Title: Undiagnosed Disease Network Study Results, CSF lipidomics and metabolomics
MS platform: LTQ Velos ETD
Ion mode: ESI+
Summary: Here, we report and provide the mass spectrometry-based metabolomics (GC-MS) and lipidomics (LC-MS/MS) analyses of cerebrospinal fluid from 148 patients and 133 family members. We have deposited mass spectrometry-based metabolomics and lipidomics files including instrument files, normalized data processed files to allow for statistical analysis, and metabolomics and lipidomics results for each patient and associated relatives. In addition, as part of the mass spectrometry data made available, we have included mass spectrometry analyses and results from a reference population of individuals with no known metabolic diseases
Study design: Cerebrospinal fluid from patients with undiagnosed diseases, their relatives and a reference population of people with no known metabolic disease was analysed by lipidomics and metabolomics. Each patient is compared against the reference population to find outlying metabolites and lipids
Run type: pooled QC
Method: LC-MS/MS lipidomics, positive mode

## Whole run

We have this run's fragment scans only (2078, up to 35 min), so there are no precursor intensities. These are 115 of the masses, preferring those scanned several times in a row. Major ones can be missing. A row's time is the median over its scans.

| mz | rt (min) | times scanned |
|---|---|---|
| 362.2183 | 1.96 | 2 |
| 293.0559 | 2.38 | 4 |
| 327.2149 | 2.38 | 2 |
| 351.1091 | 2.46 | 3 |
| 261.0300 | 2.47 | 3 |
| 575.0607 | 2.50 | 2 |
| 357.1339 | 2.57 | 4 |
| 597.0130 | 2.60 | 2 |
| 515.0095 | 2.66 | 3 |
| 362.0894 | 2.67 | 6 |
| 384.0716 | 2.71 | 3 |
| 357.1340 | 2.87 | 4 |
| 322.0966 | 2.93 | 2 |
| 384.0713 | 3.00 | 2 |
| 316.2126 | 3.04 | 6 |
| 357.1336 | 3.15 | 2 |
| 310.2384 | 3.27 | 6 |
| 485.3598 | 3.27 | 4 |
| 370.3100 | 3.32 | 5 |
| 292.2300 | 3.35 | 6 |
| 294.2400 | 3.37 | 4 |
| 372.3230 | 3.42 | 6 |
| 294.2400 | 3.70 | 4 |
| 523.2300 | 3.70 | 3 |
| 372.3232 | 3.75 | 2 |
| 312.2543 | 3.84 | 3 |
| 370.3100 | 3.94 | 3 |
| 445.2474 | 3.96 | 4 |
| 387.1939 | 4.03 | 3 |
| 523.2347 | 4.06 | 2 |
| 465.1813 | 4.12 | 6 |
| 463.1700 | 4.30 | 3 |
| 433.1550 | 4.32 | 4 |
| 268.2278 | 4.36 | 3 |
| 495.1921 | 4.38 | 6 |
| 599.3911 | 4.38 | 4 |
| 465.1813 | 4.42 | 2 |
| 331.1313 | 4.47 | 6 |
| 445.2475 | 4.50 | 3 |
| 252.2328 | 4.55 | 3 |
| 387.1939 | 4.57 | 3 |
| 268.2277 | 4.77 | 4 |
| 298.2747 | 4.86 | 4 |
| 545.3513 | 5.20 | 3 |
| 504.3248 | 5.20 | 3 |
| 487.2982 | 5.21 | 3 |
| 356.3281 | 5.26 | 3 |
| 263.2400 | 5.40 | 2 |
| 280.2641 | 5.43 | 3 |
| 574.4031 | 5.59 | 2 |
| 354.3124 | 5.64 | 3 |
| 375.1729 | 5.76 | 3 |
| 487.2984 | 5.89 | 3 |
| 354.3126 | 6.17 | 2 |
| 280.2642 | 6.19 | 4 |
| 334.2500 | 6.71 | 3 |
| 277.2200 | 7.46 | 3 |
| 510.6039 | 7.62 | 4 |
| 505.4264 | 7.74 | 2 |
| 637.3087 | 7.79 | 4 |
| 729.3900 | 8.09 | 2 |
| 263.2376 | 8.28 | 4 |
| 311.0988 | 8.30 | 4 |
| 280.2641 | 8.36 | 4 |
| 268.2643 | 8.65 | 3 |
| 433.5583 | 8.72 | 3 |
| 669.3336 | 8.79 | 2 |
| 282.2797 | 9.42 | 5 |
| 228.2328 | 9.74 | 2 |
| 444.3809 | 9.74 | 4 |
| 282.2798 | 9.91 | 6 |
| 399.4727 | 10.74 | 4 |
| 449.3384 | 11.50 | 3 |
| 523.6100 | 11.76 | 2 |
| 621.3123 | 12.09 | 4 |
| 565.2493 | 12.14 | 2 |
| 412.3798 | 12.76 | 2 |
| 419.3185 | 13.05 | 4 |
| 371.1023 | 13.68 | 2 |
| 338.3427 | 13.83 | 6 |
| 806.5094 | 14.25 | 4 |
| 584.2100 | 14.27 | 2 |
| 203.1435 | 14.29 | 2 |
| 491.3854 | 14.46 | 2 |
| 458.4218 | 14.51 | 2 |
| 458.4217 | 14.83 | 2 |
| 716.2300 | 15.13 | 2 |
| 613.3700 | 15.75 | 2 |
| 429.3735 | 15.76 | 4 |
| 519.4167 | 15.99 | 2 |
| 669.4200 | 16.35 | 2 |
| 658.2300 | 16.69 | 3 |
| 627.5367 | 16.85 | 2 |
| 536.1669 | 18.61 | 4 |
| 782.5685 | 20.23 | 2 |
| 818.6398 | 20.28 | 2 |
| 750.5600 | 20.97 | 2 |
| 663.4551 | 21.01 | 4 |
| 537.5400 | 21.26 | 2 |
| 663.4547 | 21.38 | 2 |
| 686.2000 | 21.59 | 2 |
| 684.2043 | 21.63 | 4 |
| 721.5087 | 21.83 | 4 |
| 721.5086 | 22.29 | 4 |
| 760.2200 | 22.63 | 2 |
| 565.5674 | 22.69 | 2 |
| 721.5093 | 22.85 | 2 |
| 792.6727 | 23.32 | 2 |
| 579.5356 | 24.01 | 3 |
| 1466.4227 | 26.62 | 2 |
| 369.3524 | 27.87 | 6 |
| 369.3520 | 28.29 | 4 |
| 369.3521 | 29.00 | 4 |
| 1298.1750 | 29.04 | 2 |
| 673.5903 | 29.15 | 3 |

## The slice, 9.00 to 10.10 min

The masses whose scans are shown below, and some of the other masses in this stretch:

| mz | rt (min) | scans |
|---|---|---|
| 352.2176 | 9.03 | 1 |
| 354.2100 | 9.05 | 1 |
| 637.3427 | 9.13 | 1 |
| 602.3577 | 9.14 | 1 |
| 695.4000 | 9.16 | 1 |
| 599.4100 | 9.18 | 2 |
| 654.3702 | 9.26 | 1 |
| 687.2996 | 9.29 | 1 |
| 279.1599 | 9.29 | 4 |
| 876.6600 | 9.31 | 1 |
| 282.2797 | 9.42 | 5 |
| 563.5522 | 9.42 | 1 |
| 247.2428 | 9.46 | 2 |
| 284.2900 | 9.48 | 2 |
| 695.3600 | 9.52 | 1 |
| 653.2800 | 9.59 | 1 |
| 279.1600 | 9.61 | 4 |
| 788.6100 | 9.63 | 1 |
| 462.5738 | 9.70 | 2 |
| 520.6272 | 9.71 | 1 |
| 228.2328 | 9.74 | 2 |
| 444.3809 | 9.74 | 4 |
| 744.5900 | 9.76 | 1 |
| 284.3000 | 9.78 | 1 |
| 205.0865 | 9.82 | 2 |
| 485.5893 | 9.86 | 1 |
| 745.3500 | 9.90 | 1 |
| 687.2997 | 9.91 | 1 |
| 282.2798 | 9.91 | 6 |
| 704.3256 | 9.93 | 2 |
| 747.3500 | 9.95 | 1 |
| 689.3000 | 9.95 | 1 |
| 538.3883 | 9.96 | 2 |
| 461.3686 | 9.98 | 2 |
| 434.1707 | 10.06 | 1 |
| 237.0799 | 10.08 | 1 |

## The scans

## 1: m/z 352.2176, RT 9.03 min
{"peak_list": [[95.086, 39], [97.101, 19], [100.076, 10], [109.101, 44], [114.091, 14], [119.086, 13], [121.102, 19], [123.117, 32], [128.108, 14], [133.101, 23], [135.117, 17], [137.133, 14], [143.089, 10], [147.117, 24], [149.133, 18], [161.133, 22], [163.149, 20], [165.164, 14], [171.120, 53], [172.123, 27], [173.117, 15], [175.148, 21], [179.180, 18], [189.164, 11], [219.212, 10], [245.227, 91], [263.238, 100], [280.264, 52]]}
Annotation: By mass alone: 165.164 C12H21+, 163.149 C12H19+, 161.133 C12H17+, 149.133 C11H17+, 147.117 C11H15+, 137.133 C10H17+, 135.117 C10H15+, 133.101 C10H13+, 123.117 C9H15+, 121.102 C9H13+, 119.086 C9H11+, 109.101 C8H13+, 97.101 C7H13+, 95.086 C7H11+.

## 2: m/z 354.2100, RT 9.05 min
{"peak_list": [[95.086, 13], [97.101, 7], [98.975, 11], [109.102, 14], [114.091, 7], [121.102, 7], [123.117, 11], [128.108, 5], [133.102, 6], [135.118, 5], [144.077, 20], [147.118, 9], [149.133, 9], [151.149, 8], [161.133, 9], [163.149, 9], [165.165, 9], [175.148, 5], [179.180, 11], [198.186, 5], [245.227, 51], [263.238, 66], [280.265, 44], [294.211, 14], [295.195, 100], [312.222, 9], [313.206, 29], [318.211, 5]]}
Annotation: C19H32NO3S+; most likely C19H31NO3S as [M+H]+. No structure assigned.
Annotated peaks:
  263.238: C18H31O+ (CHNO2S lost)
  245.227: C18H29+
  198.186: C12H24NO+
  179.180: C13H23+
  175.148: C13H19+
  165.165: C12H21+
  163.149: C12H19+
  161.133: C12H17+
  151.149: C11H19+
  149.133: C11H17+
  147.118: C11H15+
  135.118: C10H15+
  133.102: C10H13+
  128.108: C7H14NO+
  123.117: C9H15+
  121.102: C9H13+
  114.091: C6H12NO+
  109.102: C8H13+
  97.101: C7H13+
  95.086: C7H11+

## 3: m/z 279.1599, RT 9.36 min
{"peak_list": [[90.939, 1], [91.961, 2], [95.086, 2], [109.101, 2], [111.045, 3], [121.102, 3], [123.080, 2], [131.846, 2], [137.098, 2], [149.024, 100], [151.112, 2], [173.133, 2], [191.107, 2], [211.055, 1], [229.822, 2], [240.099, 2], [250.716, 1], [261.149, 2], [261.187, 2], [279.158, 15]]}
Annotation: Tentatively Dibutyl phthalate, CCCCOC(=O)c1ccccc1C(=O)OCCCC or a related isomer (C16H22O4, [M+H]+). Likely class: Benzene and substituted derivatives.
Annotated peaks:
  279.158: C16H23O4+ precursor
  149.024: C8H5O3+

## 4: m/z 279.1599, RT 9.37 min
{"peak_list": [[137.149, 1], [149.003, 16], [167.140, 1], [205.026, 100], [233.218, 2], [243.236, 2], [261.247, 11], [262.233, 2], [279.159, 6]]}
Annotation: Best ion formula, uncertain: C16H23O4+. A better scan would help confirm this. Some main peaks are unassigned, so the spectrum may be mixed.

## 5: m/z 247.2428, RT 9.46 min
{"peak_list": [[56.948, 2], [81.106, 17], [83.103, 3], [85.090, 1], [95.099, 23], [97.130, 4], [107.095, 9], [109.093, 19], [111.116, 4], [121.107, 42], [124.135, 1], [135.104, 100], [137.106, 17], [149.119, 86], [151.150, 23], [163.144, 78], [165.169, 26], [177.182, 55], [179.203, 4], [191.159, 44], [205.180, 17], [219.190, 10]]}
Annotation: Composition C18H31+; not identified further. A better scan would help confirm this. Some main peaks are unassigned, so the spectrum may be mixed.

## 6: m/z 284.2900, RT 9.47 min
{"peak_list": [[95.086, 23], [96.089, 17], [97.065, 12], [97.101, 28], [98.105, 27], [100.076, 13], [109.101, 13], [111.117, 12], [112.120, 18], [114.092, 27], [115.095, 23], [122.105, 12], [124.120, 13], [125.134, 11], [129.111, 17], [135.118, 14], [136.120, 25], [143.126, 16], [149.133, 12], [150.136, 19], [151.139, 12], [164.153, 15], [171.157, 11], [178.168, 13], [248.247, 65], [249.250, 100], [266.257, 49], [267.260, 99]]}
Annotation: Not annotated.

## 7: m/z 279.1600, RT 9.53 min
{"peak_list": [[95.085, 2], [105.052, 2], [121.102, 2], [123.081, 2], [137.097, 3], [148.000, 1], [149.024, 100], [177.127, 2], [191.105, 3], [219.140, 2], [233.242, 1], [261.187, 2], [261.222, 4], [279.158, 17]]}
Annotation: Tentatively Dibutyl phthalate, CCCCOC(=O)c1ccccc1C(=O)OCCCC or a related isomer (C16H22O4, [M+H]+). Likely class: Benzene and substituted derivatives.
Annotated peaks:
  279.158: C16H23O4+ precursor
  149.024: C8H5O3+

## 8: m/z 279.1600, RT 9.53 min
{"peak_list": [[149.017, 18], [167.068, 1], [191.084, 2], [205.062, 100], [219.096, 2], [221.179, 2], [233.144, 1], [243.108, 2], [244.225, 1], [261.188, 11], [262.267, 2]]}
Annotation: Best ion formula, uncertain: C16H23O4+. A better scan would help confirm this. Some main peaks are unassigned, so the spectrum may be mixed.

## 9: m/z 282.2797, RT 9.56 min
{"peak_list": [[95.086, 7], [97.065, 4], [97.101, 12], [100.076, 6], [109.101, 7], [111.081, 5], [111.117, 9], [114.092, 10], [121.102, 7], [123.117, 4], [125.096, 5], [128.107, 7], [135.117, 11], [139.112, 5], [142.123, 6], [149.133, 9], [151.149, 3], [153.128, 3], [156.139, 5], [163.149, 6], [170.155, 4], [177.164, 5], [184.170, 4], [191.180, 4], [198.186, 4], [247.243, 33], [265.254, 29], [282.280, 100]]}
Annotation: A weak lead: FA 18:1 amide, C18H35NO, [M+H]+.
Annotated peaks:
  282.280: C18H36NO+ precursor
  265.254: C18H33O+ (NH3 lost)
  247.243: C18H31+ (H2O + NH3 lost)
  198.186: C12H24NO+ (C6H12 lost)
  184.170: C11H22NO+ (C7H14 lost)
  170.155: C10H20NO+
  156.139: C9H18NO+
  153.128: C10H17O+
  151.149: C11H19+
  149.133: C11H17+
  142.123: C8H16NO+
  139.112: C9H15O+
  135.117: C10H15+
  128.107: C7H14NO+
  125.096: C8H13O+
  123.117: C9H15+
  121.102: C9H13+
  114.092: C6H12NO+
  111.117: C8H15+
  111.081: C7H11O+
  109.101: C8H13+
  100.076: C5H10NO+
  97.101: C7H13+
  97.065: C6H9O+
  95.086: C7H11+

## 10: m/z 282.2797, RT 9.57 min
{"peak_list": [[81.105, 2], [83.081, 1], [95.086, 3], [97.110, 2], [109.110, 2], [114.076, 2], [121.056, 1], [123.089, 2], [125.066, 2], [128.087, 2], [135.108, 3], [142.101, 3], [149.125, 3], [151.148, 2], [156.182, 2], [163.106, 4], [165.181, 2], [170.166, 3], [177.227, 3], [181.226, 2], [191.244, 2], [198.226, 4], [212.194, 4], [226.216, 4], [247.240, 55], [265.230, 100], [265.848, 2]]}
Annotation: Best ion formula, uncertain: C18H36NO+. Some main peaks are unassigned, so the spectrum may be mixed.

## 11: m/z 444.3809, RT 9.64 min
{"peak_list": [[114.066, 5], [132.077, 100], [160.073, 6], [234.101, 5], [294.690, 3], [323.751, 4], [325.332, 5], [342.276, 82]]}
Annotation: Best ion formula, uncertain: C24H50N3O4+. A better scan would help confirm this.
Annotated peaks:
  342.276: C18H36N3O3+
  160.073: C5H10N3O3+
  132.077: C4H10N3O2+
  114.066: C4H8N3O+

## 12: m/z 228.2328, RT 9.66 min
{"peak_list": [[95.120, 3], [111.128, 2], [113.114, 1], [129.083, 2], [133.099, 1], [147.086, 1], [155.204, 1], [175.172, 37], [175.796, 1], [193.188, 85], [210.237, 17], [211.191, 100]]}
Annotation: Composition C14H30NO+; not identified further. A better scan would help confirm this. Some main peaks are unassigned, so the spectrum may be mixed.

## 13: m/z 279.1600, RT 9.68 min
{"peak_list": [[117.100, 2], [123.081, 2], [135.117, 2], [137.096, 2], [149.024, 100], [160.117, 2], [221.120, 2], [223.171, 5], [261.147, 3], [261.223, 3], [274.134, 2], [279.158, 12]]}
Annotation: Tentatively Dibutyl phthalate, CCCCOC(=O)c1ccccc1C(=O)OCCCC or a related isomer (C16H22O4, [M+H]+). Likely class: Benzene and substituted derivatives.
Annotated peaks:
  279.158: C16H23O4+ precursor
  223.171: C14H23O2+ (C2O2 lost)
  149.024: C8H5O3+

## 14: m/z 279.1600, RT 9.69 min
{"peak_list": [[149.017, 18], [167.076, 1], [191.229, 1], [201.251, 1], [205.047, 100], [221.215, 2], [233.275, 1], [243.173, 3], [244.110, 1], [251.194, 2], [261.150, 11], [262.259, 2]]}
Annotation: Composition C16H23O4+; not identified further. A better scan would help confirm this. Some main peaks are unassigned, so the spectrum may be mixed.

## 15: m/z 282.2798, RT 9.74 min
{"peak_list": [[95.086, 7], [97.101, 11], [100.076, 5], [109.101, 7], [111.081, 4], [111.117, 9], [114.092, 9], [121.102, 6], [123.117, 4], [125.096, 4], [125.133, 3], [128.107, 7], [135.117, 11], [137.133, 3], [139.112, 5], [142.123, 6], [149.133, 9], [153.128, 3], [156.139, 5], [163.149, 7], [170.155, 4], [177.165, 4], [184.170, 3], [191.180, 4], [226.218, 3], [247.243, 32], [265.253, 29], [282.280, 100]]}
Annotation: A weak lead: FA 18:1 amide, C18H35NO, [M+H]+.
Annotated peaks:
  282.280: C18H36NO+ precursor
  265.253: C18H33O+ (NH3 lost)
  247.243: C18H31+ (H2O + NH3 lost)
  226.218: C14H28NO+ (C4H8 lost)
  184.170: C11H22NO+ (C7H14 lost)
  170.155: C10H20NO+
  156.139: C9H18NO+
  153.128: C10H17O+
  149.133: C11H17+
  142.123: C8H16NO+
  139.112: C9H15O+
  137.133: C10H17+
  135.117: C10H15+
  128.107: C7H14NO+
  125.133: C9H17+
  125.096: C8H13O+
  123.117: C9H15+
  121.102: C9H13+
  114.092: C6H12NO+
  111.117: C8H15+
  111.081: C7H11O+
  109.101: C8H13+
  100.076: C5H10NO+
  97.101: C7H13+
  95.086: C7H11+

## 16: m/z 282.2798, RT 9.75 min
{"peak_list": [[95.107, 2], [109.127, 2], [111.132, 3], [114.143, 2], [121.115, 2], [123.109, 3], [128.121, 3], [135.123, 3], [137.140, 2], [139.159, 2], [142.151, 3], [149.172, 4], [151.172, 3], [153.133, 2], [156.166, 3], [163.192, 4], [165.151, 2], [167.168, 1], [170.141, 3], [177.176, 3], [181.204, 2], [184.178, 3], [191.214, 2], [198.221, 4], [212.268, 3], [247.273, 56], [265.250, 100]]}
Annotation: Best ion formula, uncertain: C18H36NO+.

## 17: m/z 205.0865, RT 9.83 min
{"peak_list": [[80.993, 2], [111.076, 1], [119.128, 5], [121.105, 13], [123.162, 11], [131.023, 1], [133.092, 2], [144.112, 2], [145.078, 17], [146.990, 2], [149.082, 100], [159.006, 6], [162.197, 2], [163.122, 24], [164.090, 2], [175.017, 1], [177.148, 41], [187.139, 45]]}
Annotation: Best ion formula, uncertain: C12H13O3+. A better scan would help confirm this. Some main peaks are unassigned, so the spectrum may be mixed.

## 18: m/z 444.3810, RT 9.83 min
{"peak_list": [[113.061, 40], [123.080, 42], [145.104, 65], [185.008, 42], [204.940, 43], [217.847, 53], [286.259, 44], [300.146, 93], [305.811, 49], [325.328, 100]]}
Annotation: Best ion formula, uncertain: C24H50N3O4+. A better scan would help confirm this.

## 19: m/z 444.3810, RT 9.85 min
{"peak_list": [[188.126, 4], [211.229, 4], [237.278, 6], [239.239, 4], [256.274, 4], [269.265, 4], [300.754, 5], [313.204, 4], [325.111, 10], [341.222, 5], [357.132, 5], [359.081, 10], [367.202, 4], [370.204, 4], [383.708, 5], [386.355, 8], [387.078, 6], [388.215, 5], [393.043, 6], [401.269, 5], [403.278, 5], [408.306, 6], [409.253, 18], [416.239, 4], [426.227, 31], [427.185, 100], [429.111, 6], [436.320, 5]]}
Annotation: Best ion formula, uncertain: C24H50N3O4+. A better scan would help confirm this.

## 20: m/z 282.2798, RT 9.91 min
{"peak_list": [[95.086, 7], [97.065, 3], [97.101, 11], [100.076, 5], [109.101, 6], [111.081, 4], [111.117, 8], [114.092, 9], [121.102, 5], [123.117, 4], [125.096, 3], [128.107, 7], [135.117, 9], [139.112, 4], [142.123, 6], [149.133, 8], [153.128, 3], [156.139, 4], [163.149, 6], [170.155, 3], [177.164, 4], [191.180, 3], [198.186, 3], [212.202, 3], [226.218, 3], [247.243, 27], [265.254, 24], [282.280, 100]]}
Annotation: A weak lead: FA 18:1 amide, C18H35NO, [M+H]+.
Annotated peaks:
  282.280: C18H36NO+ precursor
  265.254: C18H33O+ (NH3 lost)
  247.243: C18H31+ (H2O + NH3 lost)
  226.218: C14H28NO+ (C4H8 lost)
  212.202: C13H26NO+ (C5H10 lost)
  198.186: C12H24NO+ (C6H12 lost)
  170.155: C10H20NO+
  156.139: C9H18NO+
  153.128: C10H17O+
  149.133: C11H17+
  142.123: C8H16NO+
  139.112: C9H15O+
  135.117: C10H15+
  128.107: C7H14NO+
  125.096: C8H13O+
  123.117: C9H15+
  121.102: C9H13+
  114.092: C6H12NO+
  111.117: C8H15+
  111.081: C7H11O+
  109.101: C8H13+
  100.076: C5H10NO+
  97.101: C7H13+
  97.065: C6H9O+
  95.086: C7H11+

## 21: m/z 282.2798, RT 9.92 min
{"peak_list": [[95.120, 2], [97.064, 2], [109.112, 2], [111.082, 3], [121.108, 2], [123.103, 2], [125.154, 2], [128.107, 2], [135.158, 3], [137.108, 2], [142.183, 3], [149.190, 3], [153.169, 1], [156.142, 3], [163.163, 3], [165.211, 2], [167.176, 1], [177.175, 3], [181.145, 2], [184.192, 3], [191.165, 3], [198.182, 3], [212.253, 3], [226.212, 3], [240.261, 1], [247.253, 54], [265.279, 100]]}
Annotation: Composition C18H36NO+; not identified further. A better scan would help confirm this. Some main peaks are unassigned, so the spectrum may be mixed.

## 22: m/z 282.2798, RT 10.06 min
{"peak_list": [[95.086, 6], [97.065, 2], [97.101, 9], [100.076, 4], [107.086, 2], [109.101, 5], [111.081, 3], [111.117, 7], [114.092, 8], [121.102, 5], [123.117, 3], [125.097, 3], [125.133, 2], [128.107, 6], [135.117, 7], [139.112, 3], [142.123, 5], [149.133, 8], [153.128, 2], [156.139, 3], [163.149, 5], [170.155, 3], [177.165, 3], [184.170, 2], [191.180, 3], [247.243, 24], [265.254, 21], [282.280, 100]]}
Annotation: A weak lead: FA 18:1 amide, C18H35NO, [M+H]+.
Annotated peaks:
  282.280: C18H36NO+ precursor
  265.254: C18H33O+ (NH3 lost)
  247.243: C18H31+ (H2O + NH3 lost)
  184.170: C11H22NO+ (C7H14 lost)
  170.155: C10H20NO+
  156.139: C9H18NO+
  153.128: C10H17O+
  149.133: C11H17+
  142.123: C8H16NO+
  139.112: C9H15O+
  135.117: C10H15+
  128.107: C7H14NO+
  125.133: C9H17+
  125.097: C8H13O+
  123.117: C9H15+
  121.102: C9H13+
  114.092: C6H12NO+
  111.117: C8H15+
  111.081: C7H11O+
  109.101: C8H13+
  107.086: C8H11+
  100.076: C5H10NO+
  97.101: C7H13+
  97.065: C6H9O+
  95.086: C7H11+

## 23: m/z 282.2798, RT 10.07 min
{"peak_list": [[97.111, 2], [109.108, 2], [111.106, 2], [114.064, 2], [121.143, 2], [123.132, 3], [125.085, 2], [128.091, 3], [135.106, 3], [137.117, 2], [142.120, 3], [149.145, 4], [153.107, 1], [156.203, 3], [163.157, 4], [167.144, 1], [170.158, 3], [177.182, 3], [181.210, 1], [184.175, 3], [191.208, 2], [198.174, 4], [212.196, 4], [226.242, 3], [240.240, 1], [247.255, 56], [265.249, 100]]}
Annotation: Best ion formula, uncertain: C18H36NO+. Some main peaks are unassigned, so the spectrum may be mixed.

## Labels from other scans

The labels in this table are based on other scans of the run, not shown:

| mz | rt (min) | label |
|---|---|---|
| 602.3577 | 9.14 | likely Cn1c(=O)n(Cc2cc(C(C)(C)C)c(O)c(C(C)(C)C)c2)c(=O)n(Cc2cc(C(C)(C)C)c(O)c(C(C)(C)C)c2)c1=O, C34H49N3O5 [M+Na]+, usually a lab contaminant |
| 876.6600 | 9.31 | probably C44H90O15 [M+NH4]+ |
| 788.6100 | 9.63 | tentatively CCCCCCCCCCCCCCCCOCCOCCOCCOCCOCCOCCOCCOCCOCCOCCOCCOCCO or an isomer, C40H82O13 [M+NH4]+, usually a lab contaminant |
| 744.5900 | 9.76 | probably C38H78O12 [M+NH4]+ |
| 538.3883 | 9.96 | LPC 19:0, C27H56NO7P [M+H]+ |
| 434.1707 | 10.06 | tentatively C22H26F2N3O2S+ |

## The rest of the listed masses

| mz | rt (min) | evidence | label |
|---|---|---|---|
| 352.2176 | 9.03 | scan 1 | unlabelled |
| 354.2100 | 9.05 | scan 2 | probably C19H31NO3S [M+H]+ |
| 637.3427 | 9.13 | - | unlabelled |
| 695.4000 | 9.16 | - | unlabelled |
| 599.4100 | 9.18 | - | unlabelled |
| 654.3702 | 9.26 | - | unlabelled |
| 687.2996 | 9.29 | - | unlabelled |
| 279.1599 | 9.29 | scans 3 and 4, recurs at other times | tentatively Dibutyl phthalate or an isomer, C16H22O4 [M+H]+, usually a lab contaminant (perhaps background, or a peak's tail) |
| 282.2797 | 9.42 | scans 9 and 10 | tentatively FA 18:1 amide, C18H35NO [M+H]+, usually a lab contaminant |
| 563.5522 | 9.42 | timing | probably [2M+H]+ of the molecule that gives 282.2797 (tentatively FA 18:1 amide), usually a lab contaminant |
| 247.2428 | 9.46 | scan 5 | probably C18H31+ (the spectrum may be mixed) |
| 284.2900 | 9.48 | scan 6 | unlabelled |
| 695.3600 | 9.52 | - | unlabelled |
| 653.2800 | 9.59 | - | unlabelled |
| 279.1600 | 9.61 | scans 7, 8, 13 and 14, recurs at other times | tentatively Dibutyl phthalate or an isomer, C16H22O4 [M+H]+, usually a lab contaminant (perhaps background, or a peak's tail) |
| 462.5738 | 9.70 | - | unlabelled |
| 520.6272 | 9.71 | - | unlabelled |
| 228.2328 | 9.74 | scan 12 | probably C14H30NO+ (the spectrum may be mixed) |
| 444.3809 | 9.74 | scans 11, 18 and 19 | tentatively C24H50N3O4+ |
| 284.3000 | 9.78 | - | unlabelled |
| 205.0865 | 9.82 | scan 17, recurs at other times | tentatively C12H13O3+ (the spectrum may be mixed) (perhaps background, or a peak's tail) |
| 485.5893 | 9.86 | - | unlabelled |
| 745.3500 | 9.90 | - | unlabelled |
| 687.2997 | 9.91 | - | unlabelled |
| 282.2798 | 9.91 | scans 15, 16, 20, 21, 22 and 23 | tentatively FA 18:1 amide, C18H35NO [M+H]+, usually a lab contaminant |
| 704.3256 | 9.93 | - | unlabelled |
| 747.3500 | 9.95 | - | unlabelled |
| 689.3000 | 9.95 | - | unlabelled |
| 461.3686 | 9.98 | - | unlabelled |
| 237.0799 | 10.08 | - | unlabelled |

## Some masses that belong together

- At 9.42 min, 2 masses probably come from one molecule, tentatively FA 18:1 amide (C18H35NO), usually a lab contaminant: 282.2797 [M+H]+ and 563.5522 [2M+H]+.